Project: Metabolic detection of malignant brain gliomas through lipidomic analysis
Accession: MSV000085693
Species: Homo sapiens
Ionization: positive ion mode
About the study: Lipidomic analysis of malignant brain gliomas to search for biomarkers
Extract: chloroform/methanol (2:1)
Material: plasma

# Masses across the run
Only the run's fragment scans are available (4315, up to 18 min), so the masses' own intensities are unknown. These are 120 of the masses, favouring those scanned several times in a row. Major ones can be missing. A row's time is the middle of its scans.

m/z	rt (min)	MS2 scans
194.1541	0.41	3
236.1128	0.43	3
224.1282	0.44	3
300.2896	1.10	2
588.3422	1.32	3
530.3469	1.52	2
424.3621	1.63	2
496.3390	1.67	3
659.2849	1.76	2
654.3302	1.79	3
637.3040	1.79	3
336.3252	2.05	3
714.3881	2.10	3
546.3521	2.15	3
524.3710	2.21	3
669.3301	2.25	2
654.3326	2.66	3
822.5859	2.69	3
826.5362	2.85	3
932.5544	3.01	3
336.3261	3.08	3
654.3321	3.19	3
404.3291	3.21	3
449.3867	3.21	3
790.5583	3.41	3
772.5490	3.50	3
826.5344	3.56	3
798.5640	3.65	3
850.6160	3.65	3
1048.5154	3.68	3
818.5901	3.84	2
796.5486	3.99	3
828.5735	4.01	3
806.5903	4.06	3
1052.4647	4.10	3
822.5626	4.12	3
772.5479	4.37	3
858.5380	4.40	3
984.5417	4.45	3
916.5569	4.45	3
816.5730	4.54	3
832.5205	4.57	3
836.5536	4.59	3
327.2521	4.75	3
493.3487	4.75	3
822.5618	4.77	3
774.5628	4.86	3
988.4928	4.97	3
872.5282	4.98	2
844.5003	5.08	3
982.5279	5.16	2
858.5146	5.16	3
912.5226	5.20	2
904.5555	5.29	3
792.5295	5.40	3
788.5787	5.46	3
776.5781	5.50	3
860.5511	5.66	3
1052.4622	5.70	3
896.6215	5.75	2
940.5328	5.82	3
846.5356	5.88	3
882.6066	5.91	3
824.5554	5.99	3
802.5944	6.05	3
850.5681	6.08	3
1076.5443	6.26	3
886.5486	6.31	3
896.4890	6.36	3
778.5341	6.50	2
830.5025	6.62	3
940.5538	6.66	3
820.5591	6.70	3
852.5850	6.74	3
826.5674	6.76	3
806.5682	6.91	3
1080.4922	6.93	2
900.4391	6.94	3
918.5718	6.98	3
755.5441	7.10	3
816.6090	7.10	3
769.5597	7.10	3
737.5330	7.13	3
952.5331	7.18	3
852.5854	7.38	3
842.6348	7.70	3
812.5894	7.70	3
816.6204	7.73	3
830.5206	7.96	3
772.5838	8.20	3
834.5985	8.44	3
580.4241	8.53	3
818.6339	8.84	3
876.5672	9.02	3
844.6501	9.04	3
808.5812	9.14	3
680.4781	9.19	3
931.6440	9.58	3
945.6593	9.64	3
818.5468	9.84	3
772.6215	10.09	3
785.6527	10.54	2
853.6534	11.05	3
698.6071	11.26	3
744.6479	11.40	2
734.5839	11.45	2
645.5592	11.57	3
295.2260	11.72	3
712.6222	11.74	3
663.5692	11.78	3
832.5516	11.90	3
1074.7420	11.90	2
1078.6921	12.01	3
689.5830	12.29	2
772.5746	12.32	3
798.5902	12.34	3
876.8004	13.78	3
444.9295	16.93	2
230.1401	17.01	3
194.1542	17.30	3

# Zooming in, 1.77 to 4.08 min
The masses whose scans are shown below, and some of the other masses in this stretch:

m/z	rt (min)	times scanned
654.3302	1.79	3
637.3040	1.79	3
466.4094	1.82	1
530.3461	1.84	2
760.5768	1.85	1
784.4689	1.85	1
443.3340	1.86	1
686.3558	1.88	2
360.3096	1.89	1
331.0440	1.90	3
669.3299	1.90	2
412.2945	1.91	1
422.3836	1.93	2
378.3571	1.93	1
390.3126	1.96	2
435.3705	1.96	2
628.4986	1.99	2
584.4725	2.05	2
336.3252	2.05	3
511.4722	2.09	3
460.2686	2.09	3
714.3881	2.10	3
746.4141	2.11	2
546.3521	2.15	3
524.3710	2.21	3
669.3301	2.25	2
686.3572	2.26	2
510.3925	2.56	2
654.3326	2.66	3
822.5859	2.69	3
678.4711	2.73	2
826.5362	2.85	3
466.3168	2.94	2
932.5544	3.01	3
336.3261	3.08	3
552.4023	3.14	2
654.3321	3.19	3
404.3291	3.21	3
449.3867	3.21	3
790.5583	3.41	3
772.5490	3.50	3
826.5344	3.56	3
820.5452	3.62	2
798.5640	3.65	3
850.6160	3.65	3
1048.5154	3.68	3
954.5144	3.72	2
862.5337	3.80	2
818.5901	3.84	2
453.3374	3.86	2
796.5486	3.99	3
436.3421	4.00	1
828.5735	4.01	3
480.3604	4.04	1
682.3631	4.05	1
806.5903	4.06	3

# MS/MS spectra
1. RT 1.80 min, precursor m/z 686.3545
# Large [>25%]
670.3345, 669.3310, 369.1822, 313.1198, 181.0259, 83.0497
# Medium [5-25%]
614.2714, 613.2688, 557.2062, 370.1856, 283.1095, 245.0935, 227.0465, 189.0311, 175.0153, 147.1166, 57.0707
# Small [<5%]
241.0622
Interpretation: Ion C34H58NO9P2+, likely [M+NH4]+ of C34H54O9P2; structure open.
Assigned peaks: 57.0707 = C4H9+; 83.0497 = C5H7O+; 147.1166 = C11H15+; 175.0153 = C6H8O4P+; 181.0259 = C5H10O5P+; 189.0311 = C7H10O4P+; 227.0465 = C10H12O4P+; 241.0622 = C11H14O4P+; 245.0935 = C11H18O4P+; 283.1095 = C14H20O4P+; 313.1198 = C15H22O5P+; 369.1822 = C19H30O5P+; 557.2062 = C26H39O9P2+; 613.2688 = C30H47O9P2+; 669.3310 = C34H55O9P2+

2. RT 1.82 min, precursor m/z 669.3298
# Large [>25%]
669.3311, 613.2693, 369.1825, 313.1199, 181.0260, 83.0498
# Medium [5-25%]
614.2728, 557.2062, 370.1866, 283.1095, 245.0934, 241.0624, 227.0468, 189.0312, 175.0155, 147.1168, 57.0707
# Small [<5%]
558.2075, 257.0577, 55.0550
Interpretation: Appears at about the same time as scan 1, and the two masses fit one molecule, C34H54O9P2, as [M+NH4]+ there and [M+H]+ here. That would make the ion C34H55O9P2+.
Assigned peaks: 55.0550 = C4H7+; 57.0707 = C4H9+; 83.0498 = C5H7O+; 147.1168 = C11H15+; 175.0155 = C6H8O4P+; 181.0260 = C5H10O5P+; 189.0312 = C7H10O4P+; 227.0468 = C10H12O4P+; 241.0624 = C11H14O4P+; 245.0934 = C11H18O4P+; 257.0577 = C11H14O5P+; 283.1095 = C14H20O4P+; 313.1199 = C15H22O5P+; 369.1825 = C19H30O5P+; 557.2062 = C26H39O9P2+; 613.2693 = C30H47O9P2+; 669.3311 = C34H55O9P2+ (precursor)
Candidates for C34H54O9P2 [M+H]+, with the chance of each: 0.19 COP(=O)(OCC1(CO)COP(=O)(Oc2ccc(C(C)(C)C)cc2C(C)(C)C)OC1)Oc1ccc(C(C)(C)C)cc1C(C)(C)C (in silico); 0.81 something else

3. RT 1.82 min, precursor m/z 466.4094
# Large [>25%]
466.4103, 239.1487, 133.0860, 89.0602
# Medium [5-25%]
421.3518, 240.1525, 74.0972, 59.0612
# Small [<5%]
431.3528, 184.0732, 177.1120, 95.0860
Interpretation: Ion C25H56NO6+, likely [M+NH4]+ of C25H52O6; structure open.
Assigned peaks: 95.0860 = C7H11+; 239.1487 = C10H23O6+; 421.3518 = C23H49O6+; 466.4103 = C25H56NO6+ (precursor)
Candidates for C25H52O6 [M+NH4]+, with the chance of each: 0.29 CCCCCCCCCCCCCCCOCCOCCOCCOCCOCCO; 0.06 CCCCCCCCCCCCCC(C)OCCOCCOCCOCCOCCO (in silico); 0.65 something else

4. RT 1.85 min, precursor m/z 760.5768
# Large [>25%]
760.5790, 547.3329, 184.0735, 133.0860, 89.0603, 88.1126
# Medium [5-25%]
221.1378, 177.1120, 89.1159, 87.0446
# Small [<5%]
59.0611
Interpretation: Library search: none. No confident formula. Small ions: 89.0603 C4H9O2+, 88.1126 C5H14N+, 87.0446 C4H7O2+.

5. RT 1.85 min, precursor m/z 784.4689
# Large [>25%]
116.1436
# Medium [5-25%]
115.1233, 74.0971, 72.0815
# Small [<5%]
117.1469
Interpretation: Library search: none. No confident formula. Small ions: 116.1436 C7H18N+, 115.1233 C6H15N2+, 74.0971 C4H12N+, 72.0815 C4H10N+.

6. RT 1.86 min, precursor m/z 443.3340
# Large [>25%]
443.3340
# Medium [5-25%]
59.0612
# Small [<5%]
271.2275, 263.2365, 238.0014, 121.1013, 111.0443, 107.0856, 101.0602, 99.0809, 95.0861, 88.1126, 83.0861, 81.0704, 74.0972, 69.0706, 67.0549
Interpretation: Tentative composition C23H48NaO6+. This ion alone may not settle the call.

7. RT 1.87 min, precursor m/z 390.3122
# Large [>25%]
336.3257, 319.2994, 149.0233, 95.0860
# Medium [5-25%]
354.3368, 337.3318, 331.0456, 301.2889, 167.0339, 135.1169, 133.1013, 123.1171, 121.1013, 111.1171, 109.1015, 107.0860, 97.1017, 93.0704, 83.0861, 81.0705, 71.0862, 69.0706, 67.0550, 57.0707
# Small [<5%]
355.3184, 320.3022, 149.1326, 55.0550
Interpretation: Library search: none. No confident formula. Small ions: 135.1169 C10H15+, 133.1013 C10H13+, 123.1171 C9H15+, 121.1013 C9H13+, 111.1171 C8H15+, 109.1015 C8H13+, 107.0860 C8H11+, 97.1017 C7H13+, 95.0860 C7H11+, 93.0704 C7H9+, 83.0861 C6H11+, 81.0705 C6H9+, 71.0862 C5H11+, 69.0706 C5H9+, 67.0550 C5H7+, 57.0707 C4H9+.

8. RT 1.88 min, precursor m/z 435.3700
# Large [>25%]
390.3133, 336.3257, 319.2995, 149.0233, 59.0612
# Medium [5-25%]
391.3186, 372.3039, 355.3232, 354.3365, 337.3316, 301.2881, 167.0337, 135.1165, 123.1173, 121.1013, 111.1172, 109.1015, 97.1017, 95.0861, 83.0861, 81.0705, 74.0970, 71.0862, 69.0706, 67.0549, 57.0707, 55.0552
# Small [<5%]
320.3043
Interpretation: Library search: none. No confident formula. Precursor loses C2H7N to 390.3133. Small ions: 123.1173 C9H15+, 121.1013 C9H13+, 111.1172 C8H15+, 109.1015 C8H13+, 97.1017 C7H13+, 95.0861 C7H11+, 83.0861 C6H11+, 81.0705 C6H9+, 74.0970 C4H12N+, 71.0862 C5H11+, 69.0706 C5H9+, 67.0549 C5H7+, 59.0612 C2H7N2+, 57.0707 C4H9+, 55.0552 C4H7+.

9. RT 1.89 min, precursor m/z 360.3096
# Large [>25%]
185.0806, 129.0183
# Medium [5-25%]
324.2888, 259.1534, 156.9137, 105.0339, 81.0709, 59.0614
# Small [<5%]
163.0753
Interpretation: Tentative composition C20H42NO4+. This spectrum alone may not be enough to confirm it.

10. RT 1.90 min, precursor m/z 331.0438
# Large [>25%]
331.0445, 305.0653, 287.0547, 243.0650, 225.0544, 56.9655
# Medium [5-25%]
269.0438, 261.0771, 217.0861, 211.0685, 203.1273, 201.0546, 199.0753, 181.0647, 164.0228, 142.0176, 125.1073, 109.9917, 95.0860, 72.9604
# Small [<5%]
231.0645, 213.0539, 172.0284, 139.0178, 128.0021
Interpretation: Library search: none. Ranked ion formulas (unconfirmed): C10H12N4O7P+, score 0.14. Precursor loses CO2 to 287.0547. Small ions: 125.1073 C7H13N2+, 95.0860 C7H11+.

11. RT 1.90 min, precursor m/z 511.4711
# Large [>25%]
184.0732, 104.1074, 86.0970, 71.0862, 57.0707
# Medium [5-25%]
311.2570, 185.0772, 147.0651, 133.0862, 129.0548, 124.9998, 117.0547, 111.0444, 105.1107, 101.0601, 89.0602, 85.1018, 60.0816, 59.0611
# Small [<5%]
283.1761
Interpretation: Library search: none. No confident formula. Small ions: 117.0547 C5H9O3+, 104.1074 C5H14NO+, 89.0602 C4H9O2+, 86.0970 C5H12N+, 85.1018 C6H13+, 71.0862 C5H11+, 60.0816 C3H10N+, 59.0611 C2H7N2+, 57.0707 C4H9+.

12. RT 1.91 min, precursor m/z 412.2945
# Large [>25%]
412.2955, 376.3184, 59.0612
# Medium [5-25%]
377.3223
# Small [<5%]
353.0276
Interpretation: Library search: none. No confident formula. Precursor loses HCl to 376.3184. Small ions: 59.0612 C2H7N2+.

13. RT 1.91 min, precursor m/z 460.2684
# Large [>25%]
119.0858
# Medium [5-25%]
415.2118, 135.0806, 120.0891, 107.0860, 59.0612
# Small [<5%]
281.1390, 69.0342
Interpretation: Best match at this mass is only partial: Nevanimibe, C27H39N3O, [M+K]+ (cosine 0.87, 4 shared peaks). No confident formula. Precursor loses C2H7N to 415.2118. Small ions: 119.0858 C9H11+, 107.0860 C8H11+, 59.0612 C2H7N2+.

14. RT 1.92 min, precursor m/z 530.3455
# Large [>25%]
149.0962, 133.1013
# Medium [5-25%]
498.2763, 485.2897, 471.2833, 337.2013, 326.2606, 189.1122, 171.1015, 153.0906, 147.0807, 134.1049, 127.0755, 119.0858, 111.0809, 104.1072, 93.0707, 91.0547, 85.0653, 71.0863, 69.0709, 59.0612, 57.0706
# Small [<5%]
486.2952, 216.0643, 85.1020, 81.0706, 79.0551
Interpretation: Ion C31H48NO6+, likely [M+NH4]+ of C31H44O6; structure open.
Assigned peaks: 57.0706 = C4H9+; 69.0709 = C5H9+; 71.0863 = C5H11+; 79.0551 = C6H7+; 81.0706 = C6H9+; 85.0653 = C5H9O+; 85.1020 = C6H13+; 91.0547 = C7H7+; 93.0707 = C7H9+; 111.0809 = C7H11O+; 119.0858 = C9H11+; 127.0755 = C7H11O2+; 133.1013 = C10H13+; 147.0807 = C10H11O+; 149.0962 = C10H13O+; 153.0906 = C9H13O2+; 171.1015 = C9H15O3+; 189.1122 = C9H17O4+; 337.2013 = C19H29O5+; 485.2897 = C29H41O6+

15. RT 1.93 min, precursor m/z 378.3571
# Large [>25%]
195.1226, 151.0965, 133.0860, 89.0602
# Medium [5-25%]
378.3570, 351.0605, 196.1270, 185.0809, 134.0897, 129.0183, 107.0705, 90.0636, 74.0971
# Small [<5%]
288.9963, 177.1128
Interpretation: Tentative composition C21H48NO4+.
Assigned peaks: 107.0705 = C4H11O3+; 151.0965 = C6H15O4+; 378.3570 = C21H48NO4+ (precursor)
Candidates for C21H44O4 [M+NH4]+, with the chance of each: 0.47 2-[2-(2-pentadecoxyethoxy)ethoxy]ethanol, CCCCCCCCCCCCCCCOCCOCCOCCO; 0.53 something else

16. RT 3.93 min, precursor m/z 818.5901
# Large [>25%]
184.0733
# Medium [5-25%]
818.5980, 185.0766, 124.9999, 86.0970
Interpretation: A weak lead: PC 36:2;O2, C44H84NO10P, [M+H]+.
Assigned peaks: 86.0970 = C5H12N+; 124.9999 = C2H6O4P+; 818.5980 = C44H85NO10P+ (precursor)

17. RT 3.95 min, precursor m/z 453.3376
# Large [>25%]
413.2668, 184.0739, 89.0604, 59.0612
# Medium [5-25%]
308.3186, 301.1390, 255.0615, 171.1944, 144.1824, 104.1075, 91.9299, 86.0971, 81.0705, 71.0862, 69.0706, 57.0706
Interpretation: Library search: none. No confident formula. Small ions: 104.1075 C5H14NO+, 89.0604 C4H9O2+, 86.0971 C5H12N+, 81.0705 C6H9+, 71.0862 C5H11+, 69.0706 C5H9+, 59.0612 C2H7N2+, 57.0706 C4H9+.

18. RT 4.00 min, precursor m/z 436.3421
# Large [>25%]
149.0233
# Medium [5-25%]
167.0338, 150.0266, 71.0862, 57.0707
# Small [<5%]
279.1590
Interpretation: Ion C26H46NO4+, likely [M+NH4]+ of C26H42O4; structure open. Class: Benzene and substituted derivatives.
Assigned peaks: 57.0707 = C4H9+; 71.0862 = C5H11+; 149.0233 = C8H5O3+; 167.0338 = C8H7O4+; 279.1590 = C16H23O4+
Candidates for C26H42O4 [M+NH4]+, with the chance of each: 0.11 Dinonyl phthalate, CCCCCCCCCOC(=O)c1ccccc1C(=O)OCCCCCCCCC; 0.05 Octyl decyl phthalate, CCCCCCCCCCOC(=O)c1ccccc1C(=O)OCCCCCCCC; 0.04 1-O-heptyl 2-O-undecyl benzene-1,2-dicarboxylate, CCCCCCCCCCCOC(=O)c1ccccc1C(=O)OCCCCCCC; 0.03 bis(2-ethylheptyl) benzene-1,2-dicarboxylate, CCCCCC(CC)COC(=O)c1ccccc1C(=O)OCC(CC)CCCCC; 0.77 something else

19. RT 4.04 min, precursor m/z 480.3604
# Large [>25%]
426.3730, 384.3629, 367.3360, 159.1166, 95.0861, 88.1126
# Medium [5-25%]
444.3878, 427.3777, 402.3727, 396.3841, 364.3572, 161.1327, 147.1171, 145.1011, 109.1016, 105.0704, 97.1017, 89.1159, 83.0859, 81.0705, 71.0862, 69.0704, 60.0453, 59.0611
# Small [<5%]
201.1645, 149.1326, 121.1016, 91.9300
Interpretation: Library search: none. No confident formula. Small ions: 161.1327 C12H17+, 147.1171 C11H15+, 145.1011 C11H13+, 109.1016 C8H13+, 105.0704 C8H9+, 97.1017 C7H13+, 95.0861 C7H11+, 88.1126 C5H14N+, 83.0859 C6H11+, 81.0705 C6H9+, 71.0862 C5H11+, 69.0704 C5H9+, 60.0453 C2H6NO+, 59.0611 C2H7N2+.

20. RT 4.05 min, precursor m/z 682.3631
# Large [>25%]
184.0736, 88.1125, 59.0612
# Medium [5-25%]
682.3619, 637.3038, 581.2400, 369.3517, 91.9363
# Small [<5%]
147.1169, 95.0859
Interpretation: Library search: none. No confident formula. Small ions: 88.1125 C5H14N+, 59.0612 C2H7N2+.

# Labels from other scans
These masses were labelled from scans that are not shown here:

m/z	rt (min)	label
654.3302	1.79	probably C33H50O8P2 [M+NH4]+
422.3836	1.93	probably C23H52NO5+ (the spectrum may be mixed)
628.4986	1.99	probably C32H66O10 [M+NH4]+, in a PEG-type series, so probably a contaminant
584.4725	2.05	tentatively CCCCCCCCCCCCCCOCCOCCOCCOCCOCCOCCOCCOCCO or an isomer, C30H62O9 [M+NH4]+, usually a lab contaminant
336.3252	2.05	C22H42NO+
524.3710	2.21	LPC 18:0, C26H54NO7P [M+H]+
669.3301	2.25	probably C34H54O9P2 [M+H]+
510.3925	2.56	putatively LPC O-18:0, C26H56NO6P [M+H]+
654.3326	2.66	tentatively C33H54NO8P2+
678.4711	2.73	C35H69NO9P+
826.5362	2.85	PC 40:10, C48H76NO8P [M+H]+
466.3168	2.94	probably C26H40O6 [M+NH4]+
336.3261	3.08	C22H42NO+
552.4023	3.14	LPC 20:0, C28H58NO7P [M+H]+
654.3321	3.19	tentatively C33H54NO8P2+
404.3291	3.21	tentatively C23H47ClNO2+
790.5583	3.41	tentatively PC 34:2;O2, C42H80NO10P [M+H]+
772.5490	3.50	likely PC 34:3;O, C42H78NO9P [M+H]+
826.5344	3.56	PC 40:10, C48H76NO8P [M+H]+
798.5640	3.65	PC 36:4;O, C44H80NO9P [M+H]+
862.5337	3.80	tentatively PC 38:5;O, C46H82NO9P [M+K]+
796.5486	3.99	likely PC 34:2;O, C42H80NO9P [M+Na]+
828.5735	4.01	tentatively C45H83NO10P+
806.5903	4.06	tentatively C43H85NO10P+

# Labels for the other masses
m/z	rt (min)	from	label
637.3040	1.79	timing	probably [M+H]+ of the molecule that gives 654.3302 (C33H50O8P2)
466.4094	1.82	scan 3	probably C25H52O6 [M+NH4]+
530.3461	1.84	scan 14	probably C31H44O6 [M+NH4]+
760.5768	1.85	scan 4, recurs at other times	unknown (perhaps background, or a peak's tail)
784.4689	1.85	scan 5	unknown
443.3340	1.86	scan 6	tentatively C23H48NaO6+
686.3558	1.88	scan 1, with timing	probably [M+NH4]+ of the molecule that gives 669.3299 (C34H54O9P2)
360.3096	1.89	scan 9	tentatively C20H42NO4+
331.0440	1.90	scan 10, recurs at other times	unknown (perhaps background, or a peak's tail)
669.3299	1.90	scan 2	probably C34H54O9P2 [M+H]+
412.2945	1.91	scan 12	unknown
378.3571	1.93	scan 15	tentatively C21H48NO4+
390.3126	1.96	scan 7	unknown
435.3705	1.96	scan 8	unknown
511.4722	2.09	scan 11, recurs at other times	unknown (perhaps background, or a peak's tail)
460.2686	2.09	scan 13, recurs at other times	unknown (perhaps background, or a peak's tail)
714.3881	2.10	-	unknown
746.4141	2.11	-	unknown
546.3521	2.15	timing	probably [M+Na]+ of the molecule that gives 524.3710 (LPC 18:0)
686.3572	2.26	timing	probably [M+NH4]+ of the molecule that gives 669.3301 (C34H54O9P2)
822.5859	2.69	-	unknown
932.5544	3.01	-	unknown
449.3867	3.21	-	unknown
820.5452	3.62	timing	probably [M+Na]+ of the molecule that gives 798.5640 (PC 36:4;O)
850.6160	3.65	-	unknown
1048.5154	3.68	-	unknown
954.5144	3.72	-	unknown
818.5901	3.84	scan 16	tentatively PC 36:2;O2, C44H84NO10P [M+H]+
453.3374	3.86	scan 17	unknown
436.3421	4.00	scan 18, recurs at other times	probably C26H42O4 [M+NH4]+ (perhaps background, or a peak's tail)
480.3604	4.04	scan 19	unknown
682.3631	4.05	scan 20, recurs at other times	unknown (perhaps background, or a peak's tail)

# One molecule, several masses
- At 1.79 min, 2 masses probably come from one molecule, C33H50O8P2: 654.3302 [M+NH4]+ and 637.3040 [M+H]+.
- At 1.90 min, 2 masses probably come from one molecule, C34H54O9P2: 669.3299 [M+H]+ and 686.3558 [M+NH4]+.
- At 2.21 min, 2 masses probably come from one molecule, LPC 18:0 (C26H54NO7P): 524.3710 [M+H]+ and 546.3521 [M+Na]+.
- At 2.25 min, 2 masses probably come from one molecule, C34H54O9P2: 669.3301 [M+H]+ and 686.3572 [M+NH4]+.
- At 3.65 min, 2 masses probably come from one molecule, PC 36:4;O (C44H80NO9P): 798.5640 [M+H]+ and 820.5452 [M+Na]+.